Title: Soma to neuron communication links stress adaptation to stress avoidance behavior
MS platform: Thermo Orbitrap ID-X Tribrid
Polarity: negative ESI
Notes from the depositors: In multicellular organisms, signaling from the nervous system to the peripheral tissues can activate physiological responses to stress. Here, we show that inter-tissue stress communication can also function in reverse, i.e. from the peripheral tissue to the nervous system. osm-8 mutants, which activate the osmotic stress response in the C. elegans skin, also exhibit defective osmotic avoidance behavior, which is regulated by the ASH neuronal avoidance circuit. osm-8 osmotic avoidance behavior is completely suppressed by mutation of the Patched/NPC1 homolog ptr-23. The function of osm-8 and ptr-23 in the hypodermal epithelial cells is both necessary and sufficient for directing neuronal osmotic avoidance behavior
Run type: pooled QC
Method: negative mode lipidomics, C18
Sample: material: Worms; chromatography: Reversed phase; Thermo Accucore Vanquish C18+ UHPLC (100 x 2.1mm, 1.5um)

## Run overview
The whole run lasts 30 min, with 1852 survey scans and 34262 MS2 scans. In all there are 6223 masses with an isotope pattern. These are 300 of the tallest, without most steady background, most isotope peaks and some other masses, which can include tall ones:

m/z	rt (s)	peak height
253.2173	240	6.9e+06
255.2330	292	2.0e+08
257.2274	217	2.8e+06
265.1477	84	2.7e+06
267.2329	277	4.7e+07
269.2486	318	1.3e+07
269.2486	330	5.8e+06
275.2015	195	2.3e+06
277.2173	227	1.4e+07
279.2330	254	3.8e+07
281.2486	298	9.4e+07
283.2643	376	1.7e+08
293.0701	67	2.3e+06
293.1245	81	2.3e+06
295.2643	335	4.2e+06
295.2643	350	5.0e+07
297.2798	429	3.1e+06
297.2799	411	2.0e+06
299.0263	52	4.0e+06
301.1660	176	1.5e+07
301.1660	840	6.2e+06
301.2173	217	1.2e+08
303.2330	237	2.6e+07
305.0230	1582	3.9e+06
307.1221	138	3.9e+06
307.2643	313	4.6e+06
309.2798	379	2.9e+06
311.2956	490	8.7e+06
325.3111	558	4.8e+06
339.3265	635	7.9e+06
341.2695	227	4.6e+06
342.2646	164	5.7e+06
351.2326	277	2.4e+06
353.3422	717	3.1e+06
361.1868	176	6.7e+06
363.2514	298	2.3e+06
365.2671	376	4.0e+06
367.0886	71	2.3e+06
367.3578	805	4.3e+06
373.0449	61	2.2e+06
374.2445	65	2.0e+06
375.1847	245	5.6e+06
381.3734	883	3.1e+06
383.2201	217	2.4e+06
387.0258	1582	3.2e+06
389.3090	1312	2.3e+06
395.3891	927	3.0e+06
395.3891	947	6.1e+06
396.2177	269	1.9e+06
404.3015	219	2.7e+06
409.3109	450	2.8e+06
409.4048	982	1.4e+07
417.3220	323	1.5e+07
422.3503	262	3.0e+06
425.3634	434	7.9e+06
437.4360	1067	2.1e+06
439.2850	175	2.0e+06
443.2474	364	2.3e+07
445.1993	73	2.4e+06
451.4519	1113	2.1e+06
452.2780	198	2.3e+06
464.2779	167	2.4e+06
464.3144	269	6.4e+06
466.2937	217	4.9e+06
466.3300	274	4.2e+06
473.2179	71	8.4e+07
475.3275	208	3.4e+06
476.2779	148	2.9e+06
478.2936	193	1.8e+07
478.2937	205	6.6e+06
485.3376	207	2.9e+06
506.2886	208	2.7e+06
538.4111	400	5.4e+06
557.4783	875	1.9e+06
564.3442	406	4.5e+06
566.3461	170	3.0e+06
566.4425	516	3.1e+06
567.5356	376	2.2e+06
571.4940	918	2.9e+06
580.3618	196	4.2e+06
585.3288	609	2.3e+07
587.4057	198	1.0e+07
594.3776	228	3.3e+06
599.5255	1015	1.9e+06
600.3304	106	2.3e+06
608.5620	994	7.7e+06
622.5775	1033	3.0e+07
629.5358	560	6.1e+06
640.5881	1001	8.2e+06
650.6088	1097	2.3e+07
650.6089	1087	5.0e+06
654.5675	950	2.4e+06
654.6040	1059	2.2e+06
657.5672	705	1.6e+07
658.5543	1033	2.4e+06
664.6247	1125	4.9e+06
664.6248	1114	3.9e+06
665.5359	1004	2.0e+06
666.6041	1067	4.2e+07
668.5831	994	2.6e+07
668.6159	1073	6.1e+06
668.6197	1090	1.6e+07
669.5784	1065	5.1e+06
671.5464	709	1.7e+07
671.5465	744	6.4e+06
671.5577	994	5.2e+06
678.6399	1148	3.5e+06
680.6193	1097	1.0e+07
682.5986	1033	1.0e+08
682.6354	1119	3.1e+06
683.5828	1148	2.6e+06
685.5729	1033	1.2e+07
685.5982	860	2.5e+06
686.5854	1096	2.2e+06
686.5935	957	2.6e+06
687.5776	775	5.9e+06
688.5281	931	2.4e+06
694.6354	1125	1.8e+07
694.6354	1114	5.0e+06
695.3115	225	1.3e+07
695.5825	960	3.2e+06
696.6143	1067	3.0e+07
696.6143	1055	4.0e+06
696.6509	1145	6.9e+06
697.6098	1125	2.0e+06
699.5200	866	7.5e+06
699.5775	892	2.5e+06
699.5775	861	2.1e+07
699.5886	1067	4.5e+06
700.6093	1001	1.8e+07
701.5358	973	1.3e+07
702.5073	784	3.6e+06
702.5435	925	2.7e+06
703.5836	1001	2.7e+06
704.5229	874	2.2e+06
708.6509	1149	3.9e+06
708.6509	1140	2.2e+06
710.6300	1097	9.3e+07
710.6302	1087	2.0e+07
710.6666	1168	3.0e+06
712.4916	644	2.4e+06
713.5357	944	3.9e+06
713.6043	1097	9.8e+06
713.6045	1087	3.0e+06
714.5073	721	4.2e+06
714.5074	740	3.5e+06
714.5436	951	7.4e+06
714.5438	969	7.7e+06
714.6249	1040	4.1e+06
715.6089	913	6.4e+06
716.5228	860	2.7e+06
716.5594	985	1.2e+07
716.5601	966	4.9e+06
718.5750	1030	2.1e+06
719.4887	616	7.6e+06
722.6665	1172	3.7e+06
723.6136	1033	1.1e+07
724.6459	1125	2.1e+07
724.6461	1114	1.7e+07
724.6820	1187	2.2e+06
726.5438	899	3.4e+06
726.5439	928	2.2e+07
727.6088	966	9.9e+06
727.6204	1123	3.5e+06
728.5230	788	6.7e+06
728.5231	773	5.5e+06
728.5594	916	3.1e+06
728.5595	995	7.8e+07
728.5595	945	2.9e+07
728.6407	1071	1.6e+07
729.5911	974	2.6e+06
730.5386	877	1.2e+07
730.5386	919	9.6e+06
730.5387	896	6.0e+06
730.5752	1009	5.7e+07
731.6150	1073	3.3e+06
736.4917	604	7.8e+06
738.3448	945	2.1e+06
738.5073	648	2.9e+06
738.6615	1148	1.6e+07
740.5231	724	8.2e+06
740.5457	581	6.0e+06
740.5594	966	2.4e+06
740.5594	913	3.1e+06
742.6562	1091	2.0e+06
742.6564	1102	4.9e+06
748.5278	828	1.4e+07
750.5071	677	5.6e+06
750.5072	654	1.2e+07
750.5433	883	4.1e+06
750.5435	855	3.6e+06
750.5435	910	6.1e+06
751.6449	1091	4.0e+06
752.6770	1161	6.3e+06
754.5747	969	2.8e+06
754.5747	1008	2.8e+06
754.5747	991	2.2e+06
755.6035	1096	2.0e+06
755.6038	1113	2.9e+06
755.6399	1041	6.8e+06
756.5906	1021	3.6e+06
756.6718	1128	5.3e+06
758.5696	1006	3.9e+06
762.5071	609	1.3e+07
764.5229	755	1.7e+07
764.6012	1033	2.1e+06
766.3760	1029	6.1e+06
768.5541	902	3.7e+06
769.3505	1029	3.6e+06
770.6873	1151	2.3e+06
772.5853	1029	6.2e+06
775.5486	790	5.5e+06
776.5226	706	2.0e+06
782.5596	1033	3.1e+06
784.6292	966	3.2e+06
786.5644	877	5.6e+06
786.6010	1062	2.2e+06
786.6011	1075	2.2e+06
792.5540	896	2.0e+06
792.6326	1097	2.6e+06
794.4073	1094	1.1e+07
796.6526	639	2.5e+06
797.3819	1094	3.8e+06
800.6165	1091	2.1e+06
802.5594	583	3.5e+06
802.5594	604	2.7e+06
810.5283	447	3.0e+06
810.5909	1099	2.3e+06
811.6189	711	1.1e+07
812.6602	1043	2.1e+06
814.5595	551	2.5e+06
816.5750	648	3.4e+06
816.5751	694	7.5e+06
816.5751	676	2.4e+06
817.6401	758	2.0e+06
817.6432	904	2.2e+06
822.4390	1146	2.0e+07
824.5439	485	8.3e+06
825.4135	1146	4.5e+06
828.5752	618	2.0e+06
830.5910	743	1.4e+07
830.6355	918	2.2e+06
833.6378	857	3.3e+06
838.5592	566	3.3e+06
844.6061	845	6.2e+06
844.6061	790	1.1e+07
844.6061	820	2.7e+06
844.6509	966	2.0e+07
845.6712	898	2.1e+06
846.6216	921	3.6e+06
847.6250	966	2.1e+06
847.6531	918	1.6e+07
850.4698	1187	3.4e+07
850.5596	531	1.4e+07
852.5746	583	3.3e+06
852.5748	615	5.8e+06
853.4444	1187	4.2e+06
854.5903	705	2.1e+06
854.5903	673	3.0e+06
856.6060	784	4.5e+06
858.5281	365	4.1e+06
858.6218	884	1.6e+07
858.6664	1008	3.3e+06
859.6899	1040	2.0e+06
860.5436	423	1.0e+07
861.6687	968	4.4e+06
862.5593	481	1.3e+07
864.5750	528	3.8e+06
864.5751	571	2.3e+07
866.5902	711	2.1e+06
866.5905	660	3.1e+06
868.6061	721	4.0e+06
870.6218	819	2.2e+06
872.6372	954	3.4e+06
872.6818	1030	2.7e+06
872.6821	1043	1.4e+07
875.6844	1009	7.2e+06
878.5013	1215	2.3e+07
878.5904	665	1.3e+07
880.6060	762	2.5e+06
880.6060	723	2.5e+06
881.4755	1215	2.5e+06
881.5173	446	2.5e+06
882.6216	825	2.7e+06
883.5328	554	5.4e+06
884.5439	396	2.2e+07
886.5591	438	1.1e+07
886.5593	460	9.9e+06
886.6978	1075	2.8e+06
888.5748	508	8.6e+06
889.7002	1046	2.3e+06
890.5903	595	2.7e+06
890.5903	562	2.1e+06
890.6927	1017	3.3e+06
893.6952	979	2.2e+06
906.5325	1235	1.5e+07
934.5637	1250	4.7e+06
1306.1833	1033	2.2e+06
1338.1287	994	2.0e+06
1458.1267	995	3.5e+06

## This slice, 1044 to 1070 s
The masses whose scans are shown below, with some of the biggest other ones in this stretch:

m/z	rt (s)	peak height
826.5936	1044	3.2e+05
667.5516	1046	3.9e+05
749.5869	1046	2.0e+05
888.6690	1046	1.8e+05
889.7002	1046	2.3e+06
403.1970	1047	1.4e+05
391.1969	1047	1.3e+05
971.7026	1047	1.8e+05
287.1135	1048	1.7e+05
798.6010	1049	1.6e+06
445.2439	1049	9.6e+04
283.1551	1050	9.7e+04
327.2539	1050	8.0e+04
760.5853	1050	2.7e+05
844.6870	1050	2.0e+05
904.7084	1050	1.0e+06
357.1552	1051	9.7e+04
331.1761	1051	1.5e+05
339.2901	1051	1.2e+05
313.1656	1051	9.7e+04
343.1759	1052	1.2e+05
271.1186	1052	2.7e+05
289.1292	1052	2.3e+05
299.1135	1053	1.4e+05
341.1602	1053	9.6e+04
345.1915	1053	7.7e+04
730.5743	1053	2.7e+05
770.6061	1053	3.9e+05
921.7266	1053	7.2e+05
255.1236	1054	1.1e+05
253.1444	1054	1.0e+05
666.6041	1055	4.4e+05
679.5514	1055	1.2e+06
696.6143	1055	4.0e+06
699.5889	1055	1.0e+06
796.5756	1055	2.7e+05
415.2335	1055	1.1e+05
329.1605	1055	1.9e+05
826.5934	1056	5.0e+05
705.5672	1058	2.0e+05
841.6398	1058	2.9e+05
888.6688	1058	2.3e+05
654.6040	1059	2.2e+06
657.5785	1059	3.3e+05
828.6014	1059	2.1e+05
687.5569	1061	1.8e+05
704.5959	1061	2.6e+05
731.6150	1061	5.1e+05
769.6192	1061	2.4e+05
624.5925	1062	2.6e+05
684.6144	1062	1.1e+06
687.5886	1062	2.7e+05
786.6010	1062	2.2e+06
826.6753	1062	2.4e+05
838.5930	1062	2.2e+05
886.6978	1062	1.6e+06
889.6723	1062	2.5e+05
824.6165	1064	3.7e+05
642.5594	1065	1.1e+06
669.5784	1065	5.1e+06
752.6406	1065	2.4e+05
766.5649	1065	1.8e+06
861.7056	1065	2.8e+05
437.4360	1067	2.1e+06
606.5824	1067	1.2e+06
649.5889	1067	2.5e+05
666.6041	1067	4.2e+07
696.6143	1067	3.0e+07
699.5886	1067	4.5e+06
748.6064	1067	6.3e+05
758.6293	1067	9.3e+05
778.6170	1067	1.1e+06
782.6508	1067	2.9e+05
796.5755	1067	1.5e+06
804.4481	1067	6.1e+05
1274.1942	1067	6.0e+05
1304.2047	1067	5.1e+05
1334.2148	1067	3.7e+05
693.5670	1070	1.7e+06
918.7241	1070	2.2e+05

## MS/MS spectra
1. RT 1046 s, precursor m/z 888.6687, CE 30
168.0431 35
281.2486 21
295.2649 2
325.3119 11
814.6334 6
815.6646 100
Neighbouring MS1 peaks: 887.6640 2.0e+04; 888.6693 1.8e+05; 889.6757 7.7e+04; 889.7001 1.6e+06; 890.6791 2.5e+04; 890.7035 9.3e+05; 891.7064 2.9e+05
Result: [M+CH3COO]- of PC 18:1_21:0, C47H92NO8P (rule-based lipid annotation).
Peak assignments:
m/z 168.0431 C4H11NO4P-
m/z 281.2486 C18H33O2-
m/z 325.3119 C21H41O2-
m/z 814.6334 C46H89NO8P- (loss of C3H6O2)

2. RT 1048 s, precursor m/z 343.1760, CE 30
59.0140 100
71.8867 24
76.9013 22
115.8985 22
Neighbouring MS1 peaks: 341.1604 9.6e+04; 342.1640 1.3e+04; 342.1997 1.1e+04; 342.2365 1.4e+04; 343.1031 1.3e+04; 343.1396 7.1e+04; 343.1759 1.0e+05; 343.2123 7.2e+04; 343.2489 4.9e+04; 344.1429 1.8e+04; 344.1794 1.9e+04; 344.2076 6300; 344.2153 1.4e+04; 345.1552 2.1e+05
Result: Ion formula C17H27O7-; adduct and structure open.
Peak assignments:
m/z 59.0140 C2H3O2-

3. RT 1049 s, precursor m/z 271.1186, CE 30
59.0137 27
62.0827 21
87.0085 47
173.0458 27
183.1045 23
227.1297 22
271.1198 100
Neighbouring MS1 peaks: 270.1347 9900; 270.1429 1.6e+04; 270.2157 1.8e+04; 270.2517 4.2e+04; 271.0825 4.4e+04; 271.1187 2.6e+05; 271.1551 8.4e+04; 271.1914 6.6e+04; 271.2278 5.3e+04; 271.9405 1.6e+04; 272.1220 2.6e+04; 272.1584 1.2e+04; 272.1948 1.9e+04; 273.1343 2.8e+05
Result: Ion formula C13H19O6-; adduct and structure open.
Peak assignments:
m/z 59.0137 C2H3O2-
m/z 87.0085 C3H3O3- (loss of C10H16O3)
m/z 173.0458 C7H9O5- (loss of C6H10O)
m/z 227.1297 C12H19O4- (loss of CO2)
m/z 271.1198 C13H19O6- precursor

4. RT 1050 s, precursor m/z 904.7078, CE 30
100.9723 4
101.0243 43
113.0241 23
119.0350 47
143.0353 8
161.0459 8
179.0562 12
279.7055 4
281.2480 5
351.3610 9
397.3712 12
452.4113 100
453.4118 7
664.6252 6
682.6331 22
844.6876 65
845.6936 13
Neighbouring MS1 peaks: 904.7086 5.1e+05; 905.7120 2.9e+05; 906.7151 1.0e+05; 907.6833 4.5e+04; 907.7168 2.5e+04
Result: Ion C50H98NO12-, likely [M+CH3COO]- of C48H95NO10; structure open.
Peak assignments:
m/z 101.0243 C4H5O3-
m/z 113.0241 C5H5O3-
m/z 119.0350 C4H7O4-
m/z 143.0353 C6H7O4-
m/z 161.0459 C6H9O5-
m/z 179.0562 C6H11O6-
m/z 281.2480 C18H33O2-
m/z 397.3712 C28H47N-•
m/z 452.4113 C28H54NO3-
m/z 664.6252 C42H82NO4-
m/z 844.6876 C48H94NO10- (loss of C2H4O2)

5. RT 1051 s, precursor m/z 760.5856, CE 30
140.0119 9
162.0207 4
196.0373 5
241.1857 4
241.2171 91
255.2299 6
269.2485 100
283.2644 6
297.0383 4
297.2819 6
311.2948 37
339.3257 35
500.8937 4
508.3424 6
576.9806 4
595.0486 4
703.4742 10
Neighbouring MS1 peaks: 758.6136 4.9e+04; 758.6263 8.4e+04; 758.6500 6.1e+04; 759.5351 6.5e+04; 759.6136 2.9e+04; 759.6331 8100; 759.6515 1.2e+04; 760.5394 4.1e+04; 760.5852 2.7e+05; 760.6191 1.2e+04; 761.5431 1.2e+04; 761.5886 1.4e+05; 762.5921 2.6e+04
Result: [M-H]- of PE 37:0, C42H84NO8P (rule-based lipid annotation).
Peak assignments:
m/z 140.0119 C2H7NO4P-
m/z 196.0373 C5H11NO5P-
m/z 241.2171 C15H29O2-
m/z 269.2485 C17H33O2-
m/z 283.2644 C18H35O2-
m/z 311.2948 C20H39O2-

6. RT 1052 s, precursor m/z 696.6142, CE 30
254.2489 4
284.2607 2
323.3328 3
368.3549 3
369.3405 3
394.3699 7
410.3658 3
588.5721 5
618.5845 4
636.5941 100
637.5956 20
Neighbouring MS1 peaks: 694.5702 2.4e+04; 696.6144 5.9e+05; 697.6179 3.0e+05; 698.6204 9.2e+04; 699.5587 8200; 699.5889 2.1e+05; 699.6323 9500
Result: Ion formula C42H82NO6-; adduct and structure open.
Peak assignments:
m/z 254.2489 C16H32NO-
m/z 394.3699 C25H48NO2-
m/z 588.5721 C39H74NO2- (loss of C3H8O4)
m/z 618.5845 C40H76NO3- (loss of C2H6O3)
m/z 636.5941 C40H78NO4- (loss of C2H4O2)

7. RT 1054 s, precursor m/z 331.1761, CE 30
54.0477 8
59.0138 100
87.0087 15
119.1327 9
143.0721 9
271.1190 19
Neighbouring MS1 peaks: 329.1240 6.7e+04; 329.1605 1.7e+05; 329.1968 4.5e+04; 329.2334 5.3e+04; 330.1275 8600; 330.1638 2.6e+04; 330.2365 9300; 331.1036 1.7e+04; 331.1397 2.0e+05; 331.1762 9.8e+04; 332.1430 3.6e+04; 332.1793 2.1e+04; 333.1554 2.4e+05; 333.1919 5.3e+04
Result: Ion formula C16H27O7-; adduct and structure open. This scan alone may not settle the call. The spectrum may be mixed.
Peak assignments:
m/z 59.0138 C2H3O2-
m/z 87.0087 C3H3O3-
m/z 143.0721 C7H11O3- (loss of C9H16O4)
m/z 271.1190 C13H19O6- (loss of C3H8O)

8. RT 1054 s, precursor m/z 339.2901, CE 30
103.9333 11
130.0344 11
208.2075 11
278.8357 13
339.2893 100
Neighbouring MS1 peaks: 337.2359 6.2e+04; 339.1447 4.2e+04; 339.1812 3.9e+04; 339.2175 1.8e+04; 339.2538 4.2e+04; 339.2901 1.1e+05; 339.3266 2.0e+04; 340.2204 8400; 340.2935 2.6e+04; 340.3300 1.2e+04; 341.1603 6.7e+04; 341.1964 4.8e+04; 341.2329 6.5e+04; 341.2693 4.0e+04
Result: Ion formula probably C21H39O3-. The spectrum may be mixed.

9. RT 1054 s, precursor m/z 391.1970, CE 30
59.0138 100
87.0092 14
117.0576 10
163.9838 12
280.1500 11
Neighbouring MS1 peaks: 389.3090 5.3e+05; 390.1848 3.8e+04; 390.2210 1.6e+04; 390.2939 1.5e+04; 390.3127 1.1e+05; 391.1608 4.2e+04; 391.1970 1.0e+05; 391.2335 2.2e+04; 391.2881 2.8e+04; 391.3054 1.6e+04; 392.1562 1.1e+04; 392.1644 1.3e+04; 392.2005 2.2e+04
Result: Ion formula probably C18H31O9-. The spectrum may be mixed.
Peak assignments:
m/z 59.0138 C2H3O2-
m/z 87.0092 C3H3O3-

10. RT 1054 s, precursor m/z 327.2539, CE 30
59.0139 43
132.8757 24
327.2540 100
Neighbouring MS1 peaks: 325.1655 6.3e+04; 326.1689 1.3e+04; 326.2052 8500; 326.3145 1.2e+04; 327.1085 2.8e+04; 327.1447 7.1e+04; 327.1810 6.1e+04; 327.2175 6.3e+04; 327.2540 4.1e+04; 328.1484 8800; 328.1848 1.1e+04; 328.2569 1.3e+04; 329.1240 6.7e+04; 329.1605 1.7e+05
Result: Ion formula C19H35O4-; adduct and structure open. This scan alone may not settle the call. The spectrum may be mixed.
Peak assignments:
m/z 59.0139 C2H3O2-
m/z 327.2540 C19H35O4- precursor

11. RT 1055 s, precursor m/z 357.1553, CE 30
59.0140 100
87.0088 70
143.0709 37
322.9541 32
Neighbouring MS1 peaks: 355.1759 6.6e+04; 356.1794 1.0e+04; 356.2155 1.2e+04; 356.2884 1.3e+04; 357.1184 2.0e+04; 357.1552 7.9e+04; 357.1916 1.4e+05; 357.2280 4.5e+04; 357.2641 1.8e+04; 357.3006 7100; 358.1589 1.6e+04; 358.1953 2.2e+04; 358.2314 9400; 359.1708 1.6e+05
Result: Ion formula probably C17H25O8-. The spectrum may be mixed.
Peak assignments:
m/z 59.0140 C2H3O2-
m/z 87.0088 C3H3O3-
m/z 143.0709 C7H11O3-

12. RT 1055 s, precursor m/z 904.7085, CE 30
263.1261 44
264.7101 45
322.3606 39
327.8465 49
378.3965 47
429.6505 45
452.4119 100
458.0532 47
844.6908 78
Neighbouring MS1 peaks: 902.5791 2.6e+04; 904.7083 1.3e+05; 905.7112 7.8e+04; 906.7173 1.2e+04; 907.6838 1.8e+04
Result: Probably HexCer 42:0;O4, C48H95NO10, as [M+CH3COO]-.

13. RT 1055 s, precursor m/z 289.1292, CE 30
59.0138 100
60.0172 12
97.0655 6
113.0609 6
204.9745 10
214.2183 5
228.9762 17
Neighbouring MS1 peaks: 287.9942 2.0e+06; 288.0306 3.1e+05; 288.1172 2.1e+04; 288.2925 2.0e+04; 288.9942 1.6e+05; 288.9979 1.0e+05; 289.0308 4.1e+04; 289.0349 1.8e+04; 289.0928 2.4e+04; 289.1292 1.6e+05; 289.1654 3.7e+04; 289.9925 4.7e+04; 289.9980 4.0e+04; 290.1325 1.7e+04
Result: Ion formula probably C13H21O7-. This scan alone may not settle the call. The spectrum may be mixed.
Peak assignments:
m/z 59.0138 C2H3O2-
m/z 97.0655 C6H9O- (loss of C7H12O6)
m/z 113.0609 C6H9O2- (loss of C7H12O5)

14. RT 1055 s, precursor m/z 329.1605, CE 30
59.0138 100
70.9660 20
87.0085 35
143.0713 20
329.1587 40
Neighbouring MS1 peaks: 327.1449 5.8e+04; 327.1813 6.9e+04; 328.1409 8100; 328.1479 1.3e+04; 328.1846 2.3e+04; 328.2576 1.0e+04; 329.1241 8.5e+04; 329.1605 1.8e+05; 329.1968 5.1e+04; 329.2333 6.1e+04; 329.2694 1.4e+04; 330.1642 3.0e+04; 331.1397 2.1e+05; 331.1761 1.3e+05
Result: Ion formula probably C16H25O7-. This scan alone may not settle the call. The spectrum may be mixed.
Peak assignments:
m/z 59.0138 C2H3O2-
m/z 87.0085 C3H3O3-
m/z 143.0713 C7H11O3- (loss of C9H14O4)
m/z 329.1587 C16H25O7- precursor

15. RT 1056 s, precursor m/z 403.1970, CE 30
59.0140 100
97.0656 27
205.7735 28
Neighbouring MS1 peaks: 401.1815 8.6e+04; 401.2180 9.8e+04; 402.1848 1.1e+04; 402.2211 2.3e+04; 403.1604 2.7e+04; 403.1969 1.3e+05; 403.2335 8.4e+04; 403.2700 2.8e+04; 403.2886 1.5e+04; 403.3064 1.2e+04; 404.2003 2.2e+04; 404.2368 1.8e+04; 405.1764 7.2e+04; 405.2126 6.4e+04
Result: Ion formula probably C19H31O9-. The spectrum may be mixed.
Peak assignments:
m/z 59.0140 C2H3O2-
m/z 97.0656 C6H9O-

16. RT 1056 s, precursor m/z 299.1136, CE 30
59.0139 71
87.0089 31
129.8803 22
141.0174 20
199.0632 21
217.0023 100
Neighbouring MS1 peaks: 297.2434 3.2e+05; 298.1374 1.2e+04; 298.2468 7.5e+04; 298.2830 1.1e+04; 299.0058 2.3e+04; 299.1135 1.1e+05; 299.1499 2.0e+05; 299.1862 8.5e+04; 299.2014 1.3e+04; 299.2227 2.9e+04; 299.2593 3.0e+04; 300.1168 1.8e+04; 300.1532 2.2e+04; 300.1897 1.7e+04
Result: Ion formula probably C14H19O7-. This scan alone may not settle the call. The spectrum may be mixed.

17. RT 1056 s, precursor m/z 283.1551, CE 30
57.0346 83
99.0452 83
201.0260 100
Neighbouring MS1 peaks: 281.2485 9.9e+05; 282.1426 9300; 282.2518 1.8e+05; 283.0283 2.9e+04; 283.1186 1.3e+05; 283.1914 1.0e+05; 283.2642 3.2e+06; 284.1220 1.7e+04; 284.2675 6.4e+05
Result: Ion formula probably C15H23O5-. This scan alone may not settle the call. The spectrum may be mixed.
Peak assignments:
m/z 57.0346 C3H5O-
m/z 99.0452 C5H7O2- (loss of C10H16O3)

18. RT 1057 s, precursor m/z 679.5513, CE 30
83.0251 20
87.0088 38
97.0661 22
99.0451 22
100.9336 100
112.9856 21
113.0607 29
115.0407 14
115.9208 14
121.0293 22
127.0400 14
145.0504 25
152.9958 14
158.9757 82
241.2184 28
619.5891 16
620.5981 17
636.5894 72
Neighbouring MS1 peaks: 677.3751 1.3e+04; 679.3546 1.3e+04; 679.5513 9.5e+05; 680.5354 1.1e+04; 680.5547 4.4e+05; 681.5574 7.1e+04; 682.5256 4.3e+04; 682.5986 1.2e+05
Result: Unknown.

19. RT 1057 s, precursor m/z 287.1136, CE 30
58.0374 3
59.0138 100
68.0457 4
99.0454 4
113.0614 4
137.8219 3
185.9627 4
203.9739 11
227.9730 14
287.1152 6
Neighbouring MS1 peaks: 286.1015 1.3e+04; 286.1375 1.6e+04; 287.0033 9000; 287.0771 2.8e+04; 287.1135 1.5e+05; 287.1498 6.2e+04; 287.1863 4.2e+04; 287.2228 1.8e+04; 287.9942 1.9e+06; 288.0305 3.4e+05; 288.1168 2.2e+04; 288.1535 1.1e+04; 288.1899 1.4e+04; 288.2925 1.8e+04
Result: Ion formula probably C13H19O7-. The spectrum may be mixed.
Peak assignments:
m/z 59.0138 C2H3O2-
m/z 287.1152 C13H19O7- precursor

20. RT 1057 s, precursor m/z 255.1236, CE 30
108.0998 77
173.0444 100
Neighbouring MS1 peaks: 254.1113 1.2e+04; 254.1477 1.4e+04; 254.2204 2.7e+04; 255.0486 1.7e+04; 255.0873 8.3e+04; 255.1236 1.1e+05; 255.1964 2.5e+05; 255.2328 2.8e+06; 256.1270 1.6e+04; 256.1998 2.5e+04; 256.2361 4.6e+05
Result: Ion formula probably C13H19O5-. This scan alone may not settle the call. The spectrum may be mixed.

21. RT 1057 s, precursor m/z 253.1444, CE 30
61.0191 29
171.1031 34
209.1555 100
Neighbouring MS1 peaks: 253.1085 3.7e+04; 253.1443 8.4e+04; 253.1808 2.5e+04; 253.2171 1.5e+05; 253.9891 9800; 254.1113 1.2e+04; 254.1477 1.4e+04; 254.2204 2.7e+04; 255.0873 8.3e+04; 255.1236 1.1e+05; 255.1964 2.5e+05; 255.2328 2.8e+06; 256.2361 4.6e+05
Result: Ion C14H21O4-, likely [M-H]- of C14H22O4; structure open. The spectrum may be mixed.
Chance of each structure for C14H22O4 [M-H]-:
0.26 C=C1C(=O)OC(CCCCCCCC)C1C(=O)O
0.05 4-methyl-2-octyl-5-oxo-2H-furan-3-carboxylic acid, CCCCCCCCC1OC(=O)C(C)=C1C(=O)O
0.69 other
Peak assignments:
m/z 171.1031 C9H15O3- (loss of C5H6O)
m/z 209.1555 C13H21O2- (loss of CO2)

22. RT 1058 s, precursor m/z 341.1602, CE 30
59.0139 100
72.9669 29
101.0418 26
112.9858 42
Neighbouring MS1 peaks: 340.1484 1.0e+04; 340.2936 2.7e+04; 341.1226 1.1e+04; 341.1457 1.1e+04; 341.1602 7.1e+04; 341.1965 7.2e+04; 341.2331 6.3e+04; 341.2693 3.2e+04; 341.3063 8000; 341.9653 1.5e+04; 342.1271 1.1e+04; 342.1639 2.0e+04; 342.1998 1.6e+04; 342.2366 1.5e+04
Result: Ion formula probably C17H25O7-. The spectrum may be mixed.
Peak assignments:
m/z 59.0139 C2H3O2-

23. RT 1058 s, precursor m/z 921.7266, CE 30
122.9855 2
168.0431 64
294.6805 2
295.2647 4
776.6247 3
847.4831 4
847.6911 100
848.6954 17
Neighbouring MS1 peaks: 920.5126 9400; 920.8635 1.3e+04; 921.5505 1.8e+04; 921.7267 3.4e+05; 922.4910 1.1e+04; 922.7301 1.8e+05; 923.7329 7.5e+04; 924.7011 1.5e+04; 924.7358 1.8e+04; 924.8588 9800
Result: Tentatively the lipid SM 43:0;O4 (C48H99N2O8P, [M+CH3COO]-).
Peak assignments:
m/z 168.0431 C4H11NO4P-
m/z 847.6911 C47H96N2O8P- (loss of C3H6O2)

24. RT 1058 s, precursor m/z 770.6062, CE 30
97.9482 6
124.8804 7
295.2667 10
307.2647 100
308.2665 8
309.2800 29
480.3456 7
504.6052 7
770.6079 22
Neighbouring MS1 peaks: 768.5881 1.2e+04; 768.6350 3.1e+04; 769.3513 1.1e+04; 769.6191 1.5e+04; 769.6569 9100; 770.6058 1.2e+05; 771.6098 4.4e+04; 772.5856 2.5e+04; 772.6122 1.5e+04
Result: Ion formula probably C44H85NO7P-.
Peak assignments:
m/z 307.2647 C20H35O2-
m/z 309.2800 C20H37O2-
m/z 480.3456 C24H51NO6P-
m/z 770.6079 C44H85NO7P- precursor

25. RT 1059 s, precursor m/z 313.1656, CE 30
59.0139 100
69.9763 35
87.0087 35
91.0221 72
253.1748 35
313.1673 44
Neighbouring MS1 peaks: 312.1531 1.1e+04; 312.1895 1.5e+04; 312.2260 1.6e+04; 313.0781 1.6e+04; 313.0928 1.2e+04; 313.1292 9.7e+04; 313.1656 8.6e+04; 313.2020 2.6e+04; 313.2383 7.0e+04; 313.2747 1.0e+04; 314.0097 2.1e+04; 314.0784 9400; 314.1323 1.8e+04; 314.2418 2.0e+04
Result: Ion formula probably C16H25O6-. This scan alone may not settle the call. The spectrum may be mixed.

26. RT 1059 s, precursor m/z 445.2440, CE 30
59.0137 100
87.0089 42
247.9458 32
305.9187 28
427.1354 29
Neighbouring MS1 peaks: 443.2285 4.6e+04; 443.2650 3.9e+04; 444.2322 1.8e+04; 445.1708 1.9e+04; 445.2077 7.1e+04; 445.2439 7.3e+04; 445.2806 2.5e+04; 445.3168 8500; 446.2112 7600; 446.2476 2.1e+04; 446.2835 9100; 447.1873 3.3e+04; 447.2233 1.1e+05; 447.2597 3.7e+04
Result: Ion formula probably C22H37O9-. This scan alone may not settle the call. The spectrum may be mixed.
Peak assignments:
m/z 59.0137 C2H3O2-
m/z 87.0089 C3H3O3-

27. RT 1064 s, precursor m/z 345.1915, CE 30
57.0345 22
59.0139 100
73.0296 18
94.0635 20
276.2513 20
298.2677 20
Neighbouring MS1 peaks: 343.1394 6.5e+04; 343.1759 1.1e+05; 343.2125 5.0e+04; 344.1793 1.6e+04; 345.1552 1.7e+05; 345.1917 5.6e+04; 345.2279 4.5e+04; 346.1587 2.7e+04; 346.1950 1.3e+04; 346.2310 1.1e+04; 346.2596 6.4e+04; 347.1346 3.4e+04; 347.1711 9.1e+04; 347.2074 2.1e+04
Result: Ion formula probably C17H29O7-. The spectrum may be mixed.
Peak assignments:
m/z 57.0345 C3H5O-
m/z 59.0139 C2H3O2-
m/z 73.0296 C3H5O2-

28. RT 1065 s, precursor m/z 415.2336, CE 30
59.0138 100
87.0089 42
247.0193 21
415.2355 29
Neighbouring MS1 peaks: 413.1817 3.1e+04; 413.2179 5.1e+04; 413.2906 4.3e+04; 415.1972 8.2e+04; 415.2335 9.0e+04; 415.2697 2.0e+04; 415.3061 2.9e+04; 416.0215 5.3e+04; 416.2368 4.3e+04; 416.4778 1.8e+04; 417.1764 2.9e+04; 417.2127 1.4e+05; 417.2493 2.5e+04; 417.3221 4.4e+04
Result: Ion formula probably C21H35O8-. The spectrum may be mixed.
Peak assignments:
m/z 59.0138 C2H3O2-
m/z 87.0089 C3H3O3-
m/z 415.2355 C21H35O8- precursor

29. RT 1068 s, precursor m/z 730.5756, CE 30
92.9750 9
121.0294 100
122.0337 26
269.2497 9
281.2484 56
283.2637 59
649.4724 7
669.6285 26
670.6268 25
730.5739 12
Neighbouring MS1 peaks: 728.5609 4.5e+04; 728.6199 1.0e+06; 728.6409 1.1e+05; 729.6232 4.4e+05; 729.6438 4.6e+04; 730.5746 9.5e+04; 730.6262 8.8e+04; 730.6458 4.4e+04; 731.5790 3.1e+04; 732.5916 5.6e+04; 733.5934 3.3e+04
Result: Probably PE O-36:1, C41H82NO7P, as [M-H]-. The spectrum may be mixed.
Peak assignments:
m/z 92.9750 CH2O3P-
m/z 121.0294 C7H5O2-
m/z 281.2484 C18H33O2-
m/z 283.2637 C18H35O2-
m/z 730.5739 C41H81NO7P- precursor

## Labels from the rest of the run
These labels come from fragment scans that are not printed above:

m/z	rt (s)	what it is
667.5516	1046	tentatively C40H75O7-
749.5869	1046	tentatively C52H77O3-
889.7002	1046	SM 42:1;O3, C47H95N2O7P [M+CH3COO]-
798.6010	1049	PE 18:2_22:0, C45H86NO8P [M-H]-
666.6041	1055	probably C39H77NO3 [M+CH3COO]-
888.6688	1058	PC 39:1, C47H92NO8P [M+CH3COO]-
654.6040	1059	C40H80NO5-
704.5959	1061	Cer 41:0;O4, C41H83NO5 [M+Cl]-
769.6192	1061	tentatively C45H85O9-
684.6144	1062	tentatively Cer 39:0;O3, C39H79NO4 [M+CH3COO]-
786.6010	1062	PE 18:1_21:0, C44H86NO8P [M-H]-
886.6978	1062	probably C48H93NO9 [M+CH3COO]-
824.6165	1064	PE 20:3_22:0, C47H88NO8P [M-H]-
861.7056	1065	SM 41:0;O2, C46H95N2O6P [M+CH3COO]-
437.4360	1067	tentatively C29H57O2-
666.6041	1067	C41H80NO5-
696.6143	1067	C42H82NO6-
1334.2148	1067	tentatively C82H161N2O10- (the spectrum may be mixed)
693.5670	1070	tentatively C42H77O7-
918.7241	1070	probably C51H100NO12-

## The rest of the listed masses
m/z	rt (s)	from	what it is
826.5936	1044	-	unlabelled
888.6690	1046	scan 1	PC 18:1_21:0, C47H92NO8P [M+CH3COO]-
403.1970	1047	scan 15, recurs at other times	tentatively C19H31O9- (the spectrum may be mixed) (perhaps background, or a peak's tail)
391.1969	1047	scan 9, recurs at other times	tentatively C18H31O9- (the spectrum may be mixed) (perhaps background, or a peak's tail)
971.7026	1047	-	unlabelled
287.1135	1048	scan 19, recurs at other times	tentatively C13H19O7- (the spectrum may be mixed) (perhaps background, or a peak's tail)
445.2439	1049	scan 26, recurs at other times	tentatively C22H37O9- (the spectrum may be mixed) (perhaps background, or a peak's tail)
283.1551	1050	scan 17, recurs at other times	tentatively C15H23O5- (the spectrum may be mixed) (perhaps background, or a peak's tail)
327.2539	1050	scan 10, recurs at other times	probably C19H35O4- (the spectrum may be mixed) (perhaps background, or a peak's tail)
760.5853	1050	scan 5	PE 37:0, C42H84NO8P [M-H]-
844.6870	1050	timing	probably [M-H]- of the molecule that gives 904.7084 (likely HexCer 42:0;O4)
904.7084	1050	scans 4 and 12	likely HexCer 42:0;O4, C48H95NO10 [M+CH3COO]-
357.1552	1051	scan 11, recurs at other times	tentatively C17H25O8- (the spectrum may be mixed) (perhaps background, or a peak's tail)
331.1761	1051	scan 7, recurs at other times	probably C16H27O7- (the spectrum may be mixed) (perhaps background, or a peak's tail)
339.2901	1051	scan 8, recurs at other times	tentatively C21H39O3- (the spectrum may be mixed) (perhaps background, or a peak's tail)
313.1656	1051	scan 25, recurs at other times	tentatively C16H25O6- (the spectrum may be mixed) (perhaps background, or a peak's tail)
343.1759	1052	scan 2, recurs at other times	C17H27O7- (perhaps background, or a peak's tail)
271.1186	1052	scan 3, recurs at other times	C13H19O6- (perhaps background, or a peak's tail)
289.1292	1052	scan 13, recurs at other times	tentatively C13H21O7- (the spectrum may be mixed) (perhaps background, or a peak's tail)
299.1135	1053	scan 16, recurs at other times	tentatively C14H19O7- (the spectrum may be mixed) (perhaps background, or a peak's tail)
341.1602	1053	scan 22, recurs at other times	tentatively C17H25O7- (the spectrum may be mixed) (perhaps background, or a peak's tail)
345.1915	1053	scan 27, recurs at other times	tentatively C17H29O7- (the spectrum may be mixed) (perhaps background, or a peak's tail)
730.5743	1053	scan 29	likely PE O-36:1, C41H82NO7P [M-H]- (the spectrum may be mixed)
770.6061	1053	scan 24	tentatively C44H85NO7P-
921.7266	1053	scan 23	tentatively SM 43:0;O4, C48H99N2O8P [M+CH3COO]-
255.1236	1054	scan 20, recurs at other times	tentatively C13H19O5- (the spectrum may be mixed) (perhaps background, or a peak's tail)
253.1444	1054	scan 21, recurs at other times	probably C14H22O4 [M-H]- (the spectrum may be mixed) (perhaps background, or a peak's tail)
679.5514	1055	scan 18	unlabelled
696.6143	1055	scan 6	C42H82NO6-
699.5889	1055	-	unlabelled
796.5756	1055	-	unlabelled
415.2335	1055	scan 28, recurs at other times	tentatively C21H35O8- (the spectrum may be mixed) (perhaps background, or a peak's tail)
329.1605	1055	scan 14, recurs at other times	tentatively C16H25O7- (the spectrum may be mixed) (perhaps background, or a peak's tail)
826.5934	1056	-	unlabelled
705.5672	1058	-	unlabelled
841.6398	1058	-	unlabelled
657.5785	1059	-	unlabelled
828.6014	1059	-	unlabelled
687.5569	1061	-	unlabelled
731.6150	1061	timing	probably [M+NO3]- of the molecule that gives 704.5959 (Cer 41:0;O4)
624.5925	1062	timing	probably [M-H]- of the molecule that gives 684.6144 (tentatively Cer 39:0;O3)
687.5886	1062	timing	probably [M+NO3]- of the molecule that gives 684.6144 (tentatively Cer 39:0;O3)
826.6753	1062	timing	probably [M-H]- of the molecule that gives 886.6978 (C48H93NO9)
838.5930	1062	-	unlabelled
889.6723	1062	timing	probably [M+NO3]- of the molecule that gives 886.6978 (C48H93NO9)
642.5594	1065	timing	probably [M+Cl]- of the molecule that gives 666.6041 (C39H77NO3)
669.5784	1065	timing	probably [M+NO3]- of the molecule that gives 666.6041 (C39H77NO3)
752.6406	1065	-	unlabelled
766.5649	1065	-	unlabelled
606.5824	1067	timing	probably [M-H]- of the molecule that gives 666.6041 (C39H77NO3)
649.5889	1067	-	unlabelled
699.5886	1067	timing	probably [M+NO3]- of the molecule that gives 696.6143 (C40H79NO4)
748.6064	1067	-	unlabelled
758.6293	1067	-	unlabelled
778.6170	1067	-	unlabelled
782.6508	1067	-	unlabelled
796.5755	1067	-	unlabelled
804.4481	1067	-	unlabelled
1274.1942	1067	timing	probably [2M-H]- of the molecule that gives 696.6143 (C40H79NO4)
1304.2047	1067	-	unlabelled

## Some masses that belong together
- At 1050 s, 2 masses probably come from one molecule, likely HexCer 42:0;O4 (C48H95NO10): 904.7084 [M+CH3COO]- and 844.6870 [M-H]-.
- At 1061 s, 2 masses probably come from one molecule, Cer 41:0;O4 (C41H83NO5): 704.5959 [M+Cl]- and 731.6150 [M+NO3]-.
- At 1062 s, 3 masses probably come from one molecule, tentatively Cer 39:0;O3 (C39H79NO4): 684.6144 [M+CH3COO]-, 624.5925 [M-H]- and 687.5886 [M+NO3]-.
- At 1062 s, 3 masses probably come from one molecule, C48H93NO9: 886.6978 [M+CH3COO]-, 826.6753 [M-H]- and 889.6723 [M+NO3]-.
- At 1067 s, 4 masses probably come from one molecule, C39H77NO3: 666.6041 [M+CH3COO]-, 606.5824 [M-H]-, 642.5594 [M+Cl]- and 669.5784 [M+NO3]-.
- At 1067 s, 3 masses probably come from one molecule, C40H79NO4: 696.6143 [M+CH3COO]-, 699.5886 [M+NO3]- and 1274.1942 [2M-H]-.